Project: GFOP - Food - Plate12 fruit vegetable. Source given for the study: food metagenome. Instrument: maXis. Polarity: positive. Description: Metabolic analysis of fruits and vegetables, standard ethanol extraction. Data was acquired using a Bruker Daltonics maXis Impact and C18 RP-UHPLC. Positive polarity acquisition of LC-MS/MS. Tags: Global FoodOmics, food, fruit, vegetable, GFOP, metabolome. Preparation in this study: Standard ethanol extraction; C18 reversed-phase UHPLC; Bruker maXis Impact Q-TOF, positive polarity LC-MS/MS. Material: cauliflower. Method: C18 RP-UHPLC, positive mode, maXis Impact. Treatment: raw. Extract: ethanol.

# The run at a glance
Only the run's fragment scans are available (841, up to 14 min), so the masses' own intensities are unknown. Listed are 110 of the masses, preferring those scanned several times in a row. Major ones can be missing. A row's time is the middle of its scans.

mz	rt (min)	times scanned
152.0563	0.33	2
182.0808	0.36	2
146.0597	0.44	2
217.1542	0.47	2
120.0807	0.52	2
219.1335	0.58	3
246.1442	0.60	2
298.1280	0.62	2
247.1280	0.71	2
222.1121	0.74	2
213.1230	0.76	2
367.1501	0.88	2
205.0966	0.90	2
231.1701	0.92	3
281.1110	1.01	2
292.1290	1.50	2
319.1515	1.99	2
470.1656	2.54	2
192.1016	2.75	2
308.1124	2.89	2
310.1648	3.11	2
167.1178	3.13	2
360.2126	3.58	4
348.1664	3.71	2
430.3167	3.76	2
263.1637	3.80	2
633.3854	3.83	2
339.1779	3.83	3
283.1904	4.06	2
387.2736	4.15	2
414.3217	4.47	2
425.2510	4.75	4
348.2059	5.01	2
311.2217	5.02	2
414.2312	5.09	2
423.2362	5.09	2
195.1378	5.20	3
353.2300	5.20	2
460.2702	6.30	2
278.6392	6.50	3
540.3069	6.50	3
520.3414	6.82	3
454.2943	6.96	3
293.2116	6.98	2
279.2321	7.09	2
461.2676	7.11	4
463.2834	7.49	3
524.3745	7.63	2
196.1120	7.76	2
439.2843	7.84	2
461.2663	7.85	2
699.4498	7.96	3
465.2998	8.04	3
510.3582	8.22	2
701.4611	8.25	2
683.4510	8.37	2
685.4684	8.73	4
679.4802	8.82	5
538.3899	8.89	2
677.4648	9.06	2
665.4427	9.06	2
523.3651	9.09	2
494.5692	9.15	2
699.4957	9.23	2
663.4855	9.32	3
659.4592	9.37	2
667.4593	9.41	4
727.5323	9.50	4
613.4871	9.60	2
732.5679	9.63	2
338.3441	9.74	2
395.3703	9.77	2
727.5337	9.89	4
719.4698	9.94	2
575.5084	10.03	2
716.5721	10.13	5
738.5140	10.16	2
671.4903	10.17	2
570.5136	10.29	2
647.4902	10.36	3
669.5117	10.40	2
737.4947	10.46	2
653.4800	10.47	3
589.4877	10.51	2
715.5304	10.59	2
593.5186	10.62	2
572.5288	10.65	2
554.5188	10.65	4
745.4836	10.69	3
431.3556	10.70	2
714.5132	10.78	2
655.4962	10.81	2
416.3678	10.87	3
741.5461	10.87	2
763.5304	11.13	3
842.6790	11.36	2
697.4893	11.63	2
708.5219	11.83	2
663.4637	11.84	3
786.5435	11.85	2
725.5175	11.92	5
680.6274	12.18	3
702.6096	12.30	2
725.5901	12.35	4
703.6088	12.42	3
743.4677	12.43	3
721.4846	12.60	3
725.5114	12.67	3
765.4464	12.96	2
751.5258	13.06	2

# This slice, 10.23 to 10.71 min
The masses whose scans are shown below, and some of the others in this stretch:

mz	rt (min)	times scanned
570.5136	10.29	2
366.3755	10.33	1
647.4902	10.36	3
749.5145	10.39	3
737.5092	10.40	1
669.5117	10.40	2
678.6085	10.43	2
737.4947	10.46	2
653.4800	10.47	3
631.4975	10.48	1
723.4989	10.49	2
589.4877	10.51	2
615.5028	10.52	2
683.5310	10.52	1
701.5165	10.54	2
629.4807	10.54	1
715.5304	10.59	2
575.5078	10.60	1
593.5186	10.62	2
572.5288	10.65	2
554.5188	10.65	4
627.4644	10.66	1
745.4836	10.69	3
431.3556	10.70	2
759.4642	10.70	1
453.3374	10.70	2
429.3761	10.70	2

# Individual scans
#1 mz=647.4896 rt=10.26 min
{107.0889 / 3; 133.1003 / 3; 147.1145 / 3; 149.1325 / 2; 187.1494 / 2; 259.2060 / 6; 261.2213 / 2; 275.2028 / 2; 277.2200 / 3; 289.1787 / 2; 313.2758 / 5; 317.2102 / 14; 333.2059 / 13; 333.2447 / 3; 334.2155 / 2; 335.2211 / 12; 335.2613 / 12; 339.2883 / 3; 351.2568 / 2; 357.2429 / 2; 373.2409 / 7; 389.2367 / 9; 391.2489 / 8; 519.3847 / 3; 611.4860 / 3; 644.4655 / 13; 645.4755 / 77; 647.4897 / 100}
Tentative composition C37H68NaO7+. A better scan would help confirm this.

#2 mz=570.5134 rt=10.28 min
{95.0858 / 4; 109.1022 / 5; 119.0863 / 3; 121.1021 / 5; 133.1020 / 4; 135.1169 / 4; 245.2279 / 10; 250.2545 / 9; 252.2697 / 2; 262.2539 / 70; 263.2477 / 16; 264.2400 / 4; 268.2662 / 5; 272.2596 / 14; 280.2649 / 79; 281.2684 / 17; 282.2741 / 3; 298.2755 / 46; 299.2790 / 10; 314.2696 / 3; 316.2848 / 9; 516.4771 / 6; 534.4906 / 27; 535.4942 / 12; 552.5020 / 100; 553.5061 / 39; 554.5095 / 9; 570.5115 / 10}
C34H68NO5+; most likely C34H67NO5 as [M+H]+. No structure assigned. Confidence 0.99.
Peaks:
- 570.5115 precursor
- 552.5020 C34H66NO4+ (H2O lost)
- 534.4906 C34H64NO3+ (2 H2O lost)
- 516.4771 C34H62NO2+ (3 H2O lost)
- 316.2848 C18H38NO3+
- 298.2755 C18H36NO2+
- 280.2649 C18H34NO+
- 272.2596 C16H34NO2+
- 262.2539 C18H32N+
- 250.2545 C17H32N+
- 245.2279 C18H29+
- 133.1020 C10H13+
- 121.1021 C9H13+
- 109.1022 C8H13+
- 95.0858 C7H11+

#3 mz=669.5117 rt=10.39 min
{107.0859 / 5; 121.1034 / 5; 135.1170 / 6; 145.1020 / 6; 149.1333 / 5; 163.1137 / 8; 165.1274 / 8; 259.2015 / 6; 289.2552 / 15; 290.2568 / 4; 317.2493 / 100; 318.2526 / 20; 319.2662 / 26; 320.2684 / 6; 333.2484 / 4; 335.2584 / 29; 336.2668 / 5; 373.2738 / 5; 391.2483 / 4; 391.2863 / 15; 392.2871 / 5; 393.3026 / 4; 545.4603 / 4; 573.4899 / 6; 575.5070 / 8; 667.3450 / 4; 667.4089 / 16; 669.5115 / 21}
Tentative composition C42H69O6+. Confidence 0.59.
Peaks:
- 669.5115 precursor
- 573.4899 C37H65O4+ (C5H4O2 lost)
- 393.3026 C24H41O4+
- 391.2863 C24H39O4+
- 373.2738 C24H37O3+
- 335.2584 C21H35O3+
- 319.2662 C21H35O2+
- 317.2493 C21H33O2+
- 289.2552 C20H33O+
- 165.1274 C11H17O+
- 149.1333 C11H17+
- 145.1020 C11H13+
- 135.1170 C10H15+
- 107.0859 C8H11+

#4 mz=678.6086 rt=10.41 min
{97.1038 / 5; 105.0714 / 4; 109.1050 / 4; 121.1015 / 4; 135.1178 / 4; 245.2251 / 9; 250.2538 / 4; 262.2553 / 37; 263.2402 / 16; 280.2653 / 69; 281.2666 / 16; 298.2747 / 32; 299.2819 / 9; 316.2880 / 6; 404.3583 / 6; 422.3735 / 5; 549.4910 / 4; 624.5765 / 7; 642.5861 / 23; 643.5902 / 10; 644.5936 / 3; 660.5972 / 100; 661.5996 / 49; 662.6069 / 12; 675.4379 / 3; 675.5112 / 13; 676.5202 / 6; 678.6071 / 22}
A weak lead: Cer 42:3;O4, C42H79NO5, [M+H]+. Confidence 0.62.
Peaks:
- 678.6071 precursor
- 660.5972 C42H78NO4+ (H2O lost)
- 642.5861 C42H76NO3+ (2 H2O lost)
- 624.5765 C42H74NO2+ (3 H2O lost)
- 298.2747 C18H36NO2+
- 280.2653 C18H34NO+
- 262.2553 C18H32N+
- 245.2251 C18H29+
- 135.1178 C10H15+
- 121.1015 C9H13+

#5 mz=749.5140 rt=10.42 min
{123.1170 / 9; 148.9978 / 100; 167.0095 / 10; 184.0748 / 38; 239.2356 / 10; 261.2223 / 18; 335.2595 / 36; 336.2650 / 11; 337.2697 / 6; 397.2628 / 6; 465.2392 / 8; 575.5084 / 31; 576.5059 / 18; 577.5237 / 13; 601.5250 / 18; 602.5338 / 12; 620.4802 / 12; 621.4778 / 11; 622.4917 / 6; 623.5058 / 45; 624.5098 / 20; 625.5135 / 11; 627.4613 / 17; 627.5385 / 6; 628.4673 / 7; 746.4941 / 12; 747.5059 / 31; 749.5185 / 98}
Low-mass fragments fit 123.1170 C9H15+.

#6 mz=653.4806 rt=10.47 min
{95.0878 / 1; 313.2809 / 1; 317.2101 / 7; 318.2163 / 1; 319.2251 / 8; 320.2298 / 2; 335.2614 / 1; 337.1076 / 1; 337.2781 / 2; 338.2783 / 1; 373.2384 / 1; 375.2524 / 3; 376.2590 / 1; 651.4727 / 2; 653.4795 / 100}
Tentative composition C39H66NaO6+.

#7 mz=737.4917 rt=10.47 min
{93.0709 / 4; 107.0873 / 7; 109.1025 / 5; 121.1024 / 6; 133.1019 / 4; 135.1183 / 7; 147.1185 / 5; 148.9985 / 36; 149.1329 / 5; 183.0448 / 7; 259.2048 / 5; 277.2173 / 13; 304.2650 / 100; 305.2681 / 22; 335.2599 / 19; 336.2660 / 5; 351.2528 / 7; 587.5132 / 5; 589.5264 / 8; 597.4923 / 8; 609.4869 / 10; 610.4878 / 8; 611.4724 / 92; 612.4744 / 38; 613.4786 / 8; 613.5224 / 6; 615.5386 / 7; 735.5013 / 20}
Low-mass fragments fit 149.1329 C11H17+, 135.1183 C10H15+, 121.1024 C9H13+.

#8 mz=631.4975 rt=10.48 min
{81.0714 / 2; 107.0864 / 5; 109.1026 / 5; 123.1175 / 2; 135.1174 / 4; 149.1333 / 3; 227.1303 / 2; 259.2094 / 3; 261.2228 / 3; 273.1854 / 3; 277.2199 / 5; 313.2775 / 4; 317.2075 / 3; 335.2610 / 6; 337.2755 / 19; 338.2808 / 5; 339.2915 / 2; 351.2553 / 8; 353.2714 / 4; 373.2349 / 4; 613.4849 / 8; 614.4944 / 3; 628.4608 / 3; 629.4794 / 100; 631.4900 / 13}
Tentative composition C39H67O6+. Another ion of the same compound would help confirm this.

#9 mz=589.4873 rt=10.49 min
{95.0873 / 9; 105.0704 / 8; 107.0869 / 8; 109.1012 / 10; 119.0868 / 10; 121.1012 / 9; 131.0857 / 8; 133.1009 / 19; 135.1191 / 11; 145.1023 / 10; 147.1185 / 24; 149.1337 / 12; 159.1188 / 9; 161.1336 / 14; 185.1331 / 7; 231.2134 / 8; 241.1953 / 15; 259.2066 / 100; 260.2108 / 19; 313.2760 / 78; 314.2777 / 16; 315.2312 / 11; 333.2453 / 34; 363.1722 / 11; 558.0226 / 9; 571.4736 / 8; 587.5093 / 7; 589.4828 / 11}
C37H65O5+; most likely C37H64O5 as [M+H]+. No structure assigned. Confidence 0.89. Likely class: Glycerolipids.
Peaks:
- 589.4828 precursor
- 571.4736 C37H63O4+ (H2O lost)
- 333.2453 C21H33O3+
- 315.2312 C21H31O2+
- 313.2760 C19H37O3+
- 259.2066 C18H27O+
- 241.1953 C18H25+
- 185.1331 C14H17+
- 161.1336 C12H17+
- 149.1337 C11H17+
- 145.1023 C11H13+
- 133.1009 C10H13+
- 131.0857 C10H11+
- 121.1012 C9H13+
- 119.0868 C9H11+
- 109.1012 C8H13+
- 107.0869 C8H11+
- 105.0704 C8H9+

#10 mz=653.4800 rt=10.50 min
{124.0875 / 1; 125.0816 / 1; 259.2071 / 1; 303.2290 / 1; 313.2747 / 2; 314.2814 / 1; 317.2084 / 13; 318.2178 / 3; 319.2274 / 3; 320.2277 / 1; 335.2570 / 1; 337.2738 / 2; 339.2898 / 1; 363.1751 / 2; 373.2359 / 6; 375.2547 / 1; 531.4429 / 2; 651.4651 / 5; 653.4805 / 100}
Tentative composition C39H66NaO6+.
Peaks:
- 653.4805 precursor
- 375.2547 C23H35O4+
- 317.2084 C18H30NaO3+
- 313.2747 C19H37O3+
- 303.2290 C18H32NaO2+
- 259.2071 C18H27O+

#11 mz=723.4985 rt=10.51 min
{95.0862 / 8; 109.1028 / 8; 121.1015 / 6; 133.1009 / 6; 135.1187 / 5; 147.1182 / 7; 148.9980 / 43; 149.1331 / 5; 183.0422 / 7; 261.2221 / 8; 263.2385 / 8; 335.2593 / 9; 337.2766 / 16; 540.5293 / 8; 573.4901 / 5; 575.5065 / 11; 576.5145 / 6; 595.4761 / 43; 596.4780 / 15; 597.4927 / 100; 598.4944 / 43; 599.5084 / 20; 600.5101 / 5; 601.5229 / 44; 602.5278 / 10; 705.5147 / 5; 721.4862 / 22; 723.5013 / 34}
Ion formula C39H73NaO8P+; adduct and structure open. Another ion of the same compound would help confirm this.

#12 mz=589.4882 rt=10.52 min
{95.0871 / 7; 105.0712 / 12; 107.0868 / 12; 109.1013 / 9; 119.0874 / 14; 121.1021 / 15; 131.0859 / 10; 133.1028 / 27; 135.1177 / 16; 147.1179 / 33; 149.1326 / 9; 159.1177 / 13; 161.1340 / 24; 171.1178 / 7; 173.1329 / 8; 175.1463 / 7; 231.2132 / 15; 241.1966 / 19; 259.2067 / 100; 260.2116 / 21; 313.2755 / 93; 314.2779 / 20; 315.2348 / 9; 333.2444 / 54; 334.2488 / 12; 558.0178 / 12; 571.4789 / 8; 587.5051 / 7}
C37H65O5+; most likely C37H64O5 as [M+H]+. No structure assigned. Confidence 0.90. Likely class: Glycerolipids.
Peaks:
- 333.2444 C21H33O3+
- 315.2348 C21H31O2+
- 313.2755 C19H37O3+
- 259.2067 C18H27O+
- 241.1966 C18H25+
- 173.1329 C13H17+
- 171.1178 C13H15+
- 161.1340 C12H17+
- 159.1177 C12H15+
- 149.1326 C11H17+
- 147.1179 C11H15+
- 135.1177 C10H15+
- 131.0859 C10H11+
- 121.1021 C9H13+
- 109.1013 C8H13+
- 107.0868 C8H11+
- 105.0712 C8H9+

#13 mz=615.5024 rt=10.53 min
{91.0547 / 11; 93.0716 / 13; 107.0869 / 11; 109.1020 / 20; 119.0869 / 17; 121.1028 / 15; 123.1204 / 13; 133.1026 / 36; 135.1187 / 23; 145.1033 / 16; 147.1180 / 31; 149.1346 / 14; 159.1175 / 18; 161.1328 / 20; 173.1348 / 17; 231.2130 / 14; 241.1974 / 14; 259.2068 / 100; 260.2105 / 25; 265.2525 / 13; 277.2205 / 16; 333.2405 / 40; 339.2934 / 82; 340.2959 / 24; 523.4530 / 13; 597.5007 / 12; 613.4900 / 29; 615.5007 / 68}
C39H67O5+; most likely C39H66O5 as [M+H]+. No structure assigned. Confidence 0.91.
Peaks:
- 615.5007 precursor
- 523.4530 C36H59O2+ (C3H8O3 lost)
- 333.2405 C21H33O3+
- 265.2525 C18H33O+
- 259.2068 C18H27O+
- 241.1974 C18H25+
- 231.2130 C17H27+
- 161.1328 C12H17+
- 159.1175 C12H15+
- 147.1180 C11H15+
- 133.1026 C10H13+
- 119.0869 C9H11+
- 109.1020 C8H13+
- 107.0869 C8H11+
- 91.0547 C7H7+

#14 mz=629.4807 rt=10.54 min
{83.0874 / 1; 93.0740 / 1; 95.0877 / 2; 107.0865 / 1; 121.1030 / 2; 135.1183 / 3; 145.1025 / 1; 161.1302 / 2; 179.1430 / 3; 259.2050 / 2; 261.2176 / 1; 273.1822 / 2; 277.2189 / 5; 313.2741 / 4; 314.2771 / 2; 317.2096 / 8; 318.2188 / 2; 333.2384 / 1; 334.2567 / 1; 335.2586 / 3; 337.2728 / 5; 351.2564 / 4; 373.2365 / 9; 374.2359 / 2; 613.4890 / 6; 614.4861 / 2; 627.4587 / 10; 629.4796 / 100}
Low-mass fragments fit 145.1025 C11H13+, 135.1183 C10H15+, 107.0865 C8H11+.

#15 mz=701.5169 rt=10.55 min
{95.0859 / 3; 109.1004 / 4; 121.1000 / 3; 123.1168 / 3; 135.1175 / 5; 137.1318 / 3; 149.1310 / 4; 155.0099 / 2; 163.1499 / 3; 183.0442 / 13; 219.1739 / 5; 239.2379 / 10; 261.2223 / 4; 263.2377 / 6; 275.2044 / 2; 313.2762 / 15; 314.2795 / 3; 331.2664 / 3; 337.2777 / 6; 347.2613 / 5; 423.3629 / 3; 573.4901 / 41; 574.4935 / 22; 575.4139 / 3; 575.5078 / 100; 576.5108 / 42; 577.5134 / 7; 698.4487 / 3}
C39H74O8P+; most likely C39H73O8P as [M+H]+. No structure assigned. Confidence 0.97. Likely class: Glycerophospholipids.
Peaks:
- 575.5078 C37H67O4+
- 573.4901 C37H65O4+
- 347.2613 C22H35O3+
- 313.2762 C19H37O3+
- 263.2377 C18H31O+
- 261.2223 C18H29O+
- 239.2379 C16H31O+
- 219.1739 C15H23O+
- 183.0442 C12H7O2+
- 135.1175 C10H15+

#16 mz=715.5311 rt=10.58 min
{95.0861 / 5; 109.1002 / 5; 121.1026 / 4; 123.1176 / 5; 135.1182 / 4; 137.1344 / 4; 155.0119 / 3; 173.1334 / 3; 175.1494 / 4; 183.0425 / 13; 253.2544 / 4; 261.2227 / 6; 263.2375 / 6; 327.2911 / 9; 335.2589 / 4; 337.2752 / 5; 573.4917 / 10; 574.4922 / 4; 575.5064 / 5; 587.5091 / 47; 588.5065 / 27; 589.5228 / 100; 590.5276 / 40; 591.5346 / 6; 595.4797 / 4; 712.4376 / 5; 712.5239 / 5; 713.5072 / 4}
C40H76O8P+; most likely C40H75O8P as [M+H]+. No structure assigned. Confidence 0.89. Likely class: Glycerophospholipids.
Peaks:
- 591.5346 C38H71O4+
- 589.5228 C38H69O4+
- 587.5091 C38H67O4+
- 575.5064 C37H67O4+
- 573.4917 C37H65O4+
- 337.2752 C21H37O3+
- 327.2911 C20H39O3+
- 263.2375 C18H31O+
- 261.2227 C18H29O+
- 183.0425 C5H12O5P+
- 135.1182 C10H15+
- 123.1176 C9H15+
- 121.1026 C9H13+
- 109.1002 C8H13+
- 95.0861 C7H11+

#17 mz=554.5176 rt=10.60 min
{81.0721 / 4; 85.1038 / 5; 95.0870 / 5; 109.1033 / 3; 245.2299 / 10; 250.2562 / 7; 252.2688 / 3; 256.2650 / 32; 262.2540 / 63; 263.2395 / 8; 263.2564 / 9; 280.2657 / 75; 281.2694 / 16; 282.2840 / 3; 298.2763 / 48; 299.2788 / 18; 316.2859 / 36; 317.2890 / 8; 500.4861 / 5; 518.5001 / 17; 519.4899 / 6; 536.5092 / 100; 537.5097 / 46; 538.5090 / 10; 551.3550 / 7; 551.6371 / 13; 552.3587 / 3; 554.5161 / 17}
Ion formula C34H68NO4+; adduct and structure open. Confidence 1.00.
Peaks:
- 554.5161 precursor
- 500.4861 C34H62NO+ (3 H2O lost)
- 316.2859 C18H38NO3+
- 298.2763 C18H36NO2+
- 280.2657 C18H34NO+
- 263.2395 C18H31O+
- 262.2540 C18H32N+
- 256.2650 C16H34NO+
- 95.0870 C7H11+

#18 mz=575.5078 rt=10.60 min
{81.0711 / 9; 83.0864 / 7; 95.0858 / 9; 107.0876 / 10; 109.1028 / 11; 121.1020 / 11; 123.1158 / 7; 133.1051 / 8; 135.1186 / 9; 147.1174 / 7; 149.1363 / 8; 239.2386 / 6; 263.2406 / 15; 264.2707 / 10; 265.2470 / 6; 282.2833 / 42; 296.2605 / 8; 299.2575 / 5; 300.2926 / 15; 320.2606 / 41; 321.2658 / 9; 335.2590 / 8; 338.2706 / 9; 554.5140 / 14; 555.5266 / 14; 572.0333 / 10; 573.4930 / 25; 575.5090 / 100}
Low-mass fragments fit 147.1174 C11H15+, 121.1020 C9H13+, 95.0858 C7H11+, 83.0864 C6H11+, 81.0711 C6H9+.

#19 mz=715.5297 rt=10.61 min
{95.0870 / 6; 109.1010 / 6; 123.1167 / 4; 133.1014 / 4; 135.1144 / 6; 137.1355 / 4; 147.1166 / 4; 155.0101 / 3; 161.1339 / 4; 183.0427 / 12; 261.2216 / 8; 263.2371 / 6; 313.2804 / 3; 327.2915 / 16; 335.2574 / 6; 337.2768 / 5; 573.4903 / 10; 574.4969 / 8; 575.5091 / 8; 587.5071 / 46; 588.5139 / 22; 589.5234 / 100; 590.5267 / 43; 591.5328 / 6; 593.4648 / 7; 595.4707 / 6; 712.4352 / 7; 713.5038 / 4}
C40H76O8P+; most likely C40H75O8P as [M+H]+. No structure assigned. Confidence 0.89. Likely class: Glycerophospholipids.
Peaks:
- 589.5234 C38H69O4+
- 587.5071 C38H67O4+
- 575.5091 C37H67O4+
- 573.4903 C37H65O4+
- 337.2768 C21H37O3+
- 335.2574 C21H35O3+
- 327.2915 C20H39O3+
- 263.2371 C18H31O+
- 261.2216 C18H29O+
- 147.1166 C11H15+
- 133.1014 C10H13+
- 123.1167 C9H15+
- 109.1010 C8H13+
- 95.0870 C7H11+

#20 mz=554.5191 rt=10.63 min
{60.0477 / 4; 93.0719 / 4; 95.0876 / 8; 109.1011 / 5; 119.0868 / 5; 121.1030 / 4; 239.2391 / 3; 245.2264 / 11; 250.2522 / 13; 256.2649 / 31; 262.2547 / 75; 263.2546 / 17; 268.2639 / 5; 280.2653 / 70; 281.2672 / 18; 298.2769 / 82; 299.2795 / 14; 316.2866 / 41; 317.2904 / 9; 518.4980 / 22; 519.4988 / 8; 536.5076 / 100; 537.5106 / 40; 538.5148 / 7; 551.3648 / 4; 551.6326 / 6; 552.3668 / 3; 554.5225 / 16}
A weak lead: Cer 34:1;O3, C34H67NO4, [M+H]+. Confidence 0.62.
Peaks:
- 536.5076 C34H66NO3+ (H2O lost)
- 518.4980 C34H64NO2+ (2 H2O lost)
- 316.2866 C18H38NO3+
- 298.2769 C18H36NO2+
- 280.2653 C18H34NO+
- 268.2639 C17H34NO+
- 262.2547 C18H32N+
- 256.2649 C16H34NO+
- 250.2522 C17H32N+
- 245.2264 C18H29+
- 119.0868 C9H11+
- 109.1011 C8H13+

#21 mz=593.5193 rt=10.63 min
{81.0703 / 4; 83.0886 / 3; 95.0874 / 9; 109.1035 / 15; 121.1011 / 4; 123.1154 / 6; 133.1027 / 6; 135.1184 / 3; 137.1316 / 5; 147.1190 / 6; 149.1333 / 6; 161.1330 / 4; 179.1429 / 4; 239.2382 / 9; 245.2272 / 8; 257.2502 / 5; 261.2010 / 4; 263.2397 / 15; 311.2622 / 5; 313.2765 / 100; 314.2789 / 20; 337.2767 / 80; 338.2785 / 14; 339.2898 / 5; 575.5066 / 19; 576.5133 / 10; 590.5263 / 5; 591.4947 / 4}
Tentative composition C37H69O5+.
Peaks:
- 575.5066 C37H67O4+ (H2O lost)
- 339.2898 C21H39O3+
- 337.2767 C21H37O3+
- 313.2765 C19H37O3+
- 245.2272 C18H29+
- 239.2382 C16H31O+
- 149.1333 C11H17+
- 137.1316 C10H17+
- 133.1027 C10H13+
- 81.0703 C6H9+

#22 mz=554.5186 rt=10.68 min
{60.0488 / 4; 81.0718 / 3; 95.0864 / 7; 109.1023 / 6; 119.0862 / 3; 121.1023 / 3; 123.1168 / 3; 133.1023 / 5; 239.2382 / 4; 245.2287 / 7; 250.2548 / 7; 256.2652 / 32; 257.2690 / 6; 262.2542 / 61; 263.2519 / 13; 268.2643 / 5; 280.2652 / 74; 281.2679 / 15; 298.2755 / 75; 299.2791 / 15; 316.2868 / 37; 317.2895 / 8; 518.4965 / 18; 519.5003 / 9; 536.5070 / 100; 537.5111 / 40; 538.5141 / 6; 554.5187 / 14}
A weak lead: Cer 34:1;O3, C34H67NO4, [M+H]+. Confidence 0.62.
Peaks:
- 554.5187 precursor
- 536.5070 C34H66NO3+ (H2O lost)
- 518.4965 C34H64NO2+ (2 H2O lost)
- 316.2868 C18H38NO3+
- 298.2755 C18H36NO2+
- 280.2652 C18H34NO+
- 268.2643 C17H34NO+
- 262.2542 C18H32N+
- 256.2652 C16H34NO+
- 250.2548 C17H32N+
- 245.2287 C18H29+
- 239.2382 C16H31O+
- 133.1023 C10H13+
- 109.1023 C8H13+
- 95.0864 C7H11+

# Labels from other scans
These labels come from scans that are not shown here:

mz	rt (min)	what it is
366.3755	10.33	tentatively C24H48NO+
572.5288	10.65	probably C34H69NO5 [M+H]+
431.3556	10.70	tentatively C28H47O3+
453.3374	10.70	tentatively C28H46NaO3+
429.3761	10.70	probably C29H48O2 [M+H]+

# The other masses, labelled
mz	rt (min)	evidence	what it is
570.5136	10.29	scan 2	probably C34H67NO5 [M+H]+
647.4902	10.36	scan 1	tentatively C37H68NaO7+
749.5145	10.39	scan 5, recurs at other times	unknown (perhaps background, or a peak's tail)
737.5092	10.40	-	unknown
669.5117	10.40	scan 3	tentatively C42H69O6+
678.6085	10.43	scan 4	tentatively Cer 42:3;O4, C42H79NO5 [M+H]+
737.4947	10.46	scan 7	unknown
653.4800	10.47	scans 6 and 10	tentatively C39H66NaO6+
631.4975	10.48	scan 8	tentatively C39H67O6+
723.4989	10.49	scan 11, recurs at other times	probably C39H73NaO8P+ (perhaps background, or a peak's tail)
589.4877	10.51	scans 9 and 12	probably C37H64O5 [M+H]+
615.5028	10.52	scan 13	probably C39H66O5 [M+H]+
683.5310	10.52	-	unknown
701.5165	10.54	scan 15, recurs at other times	probably C39H73O8P [M+H]+ (perhaps background, or a peak's tail)
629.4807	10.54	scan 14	unknown
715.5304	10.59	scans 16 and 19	probably C40H75O8P [M+H]+
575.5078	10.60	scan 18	unknown
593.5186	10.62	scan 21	tentatively C37H69O5+
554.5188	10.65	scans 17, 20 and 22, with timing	tentatively Cer 34:1;O3, C34H67NO4 [M+H]+, though it may just be [M+H-H2O]+ of the molecule that gives 572.5288 (C34H69NO5)
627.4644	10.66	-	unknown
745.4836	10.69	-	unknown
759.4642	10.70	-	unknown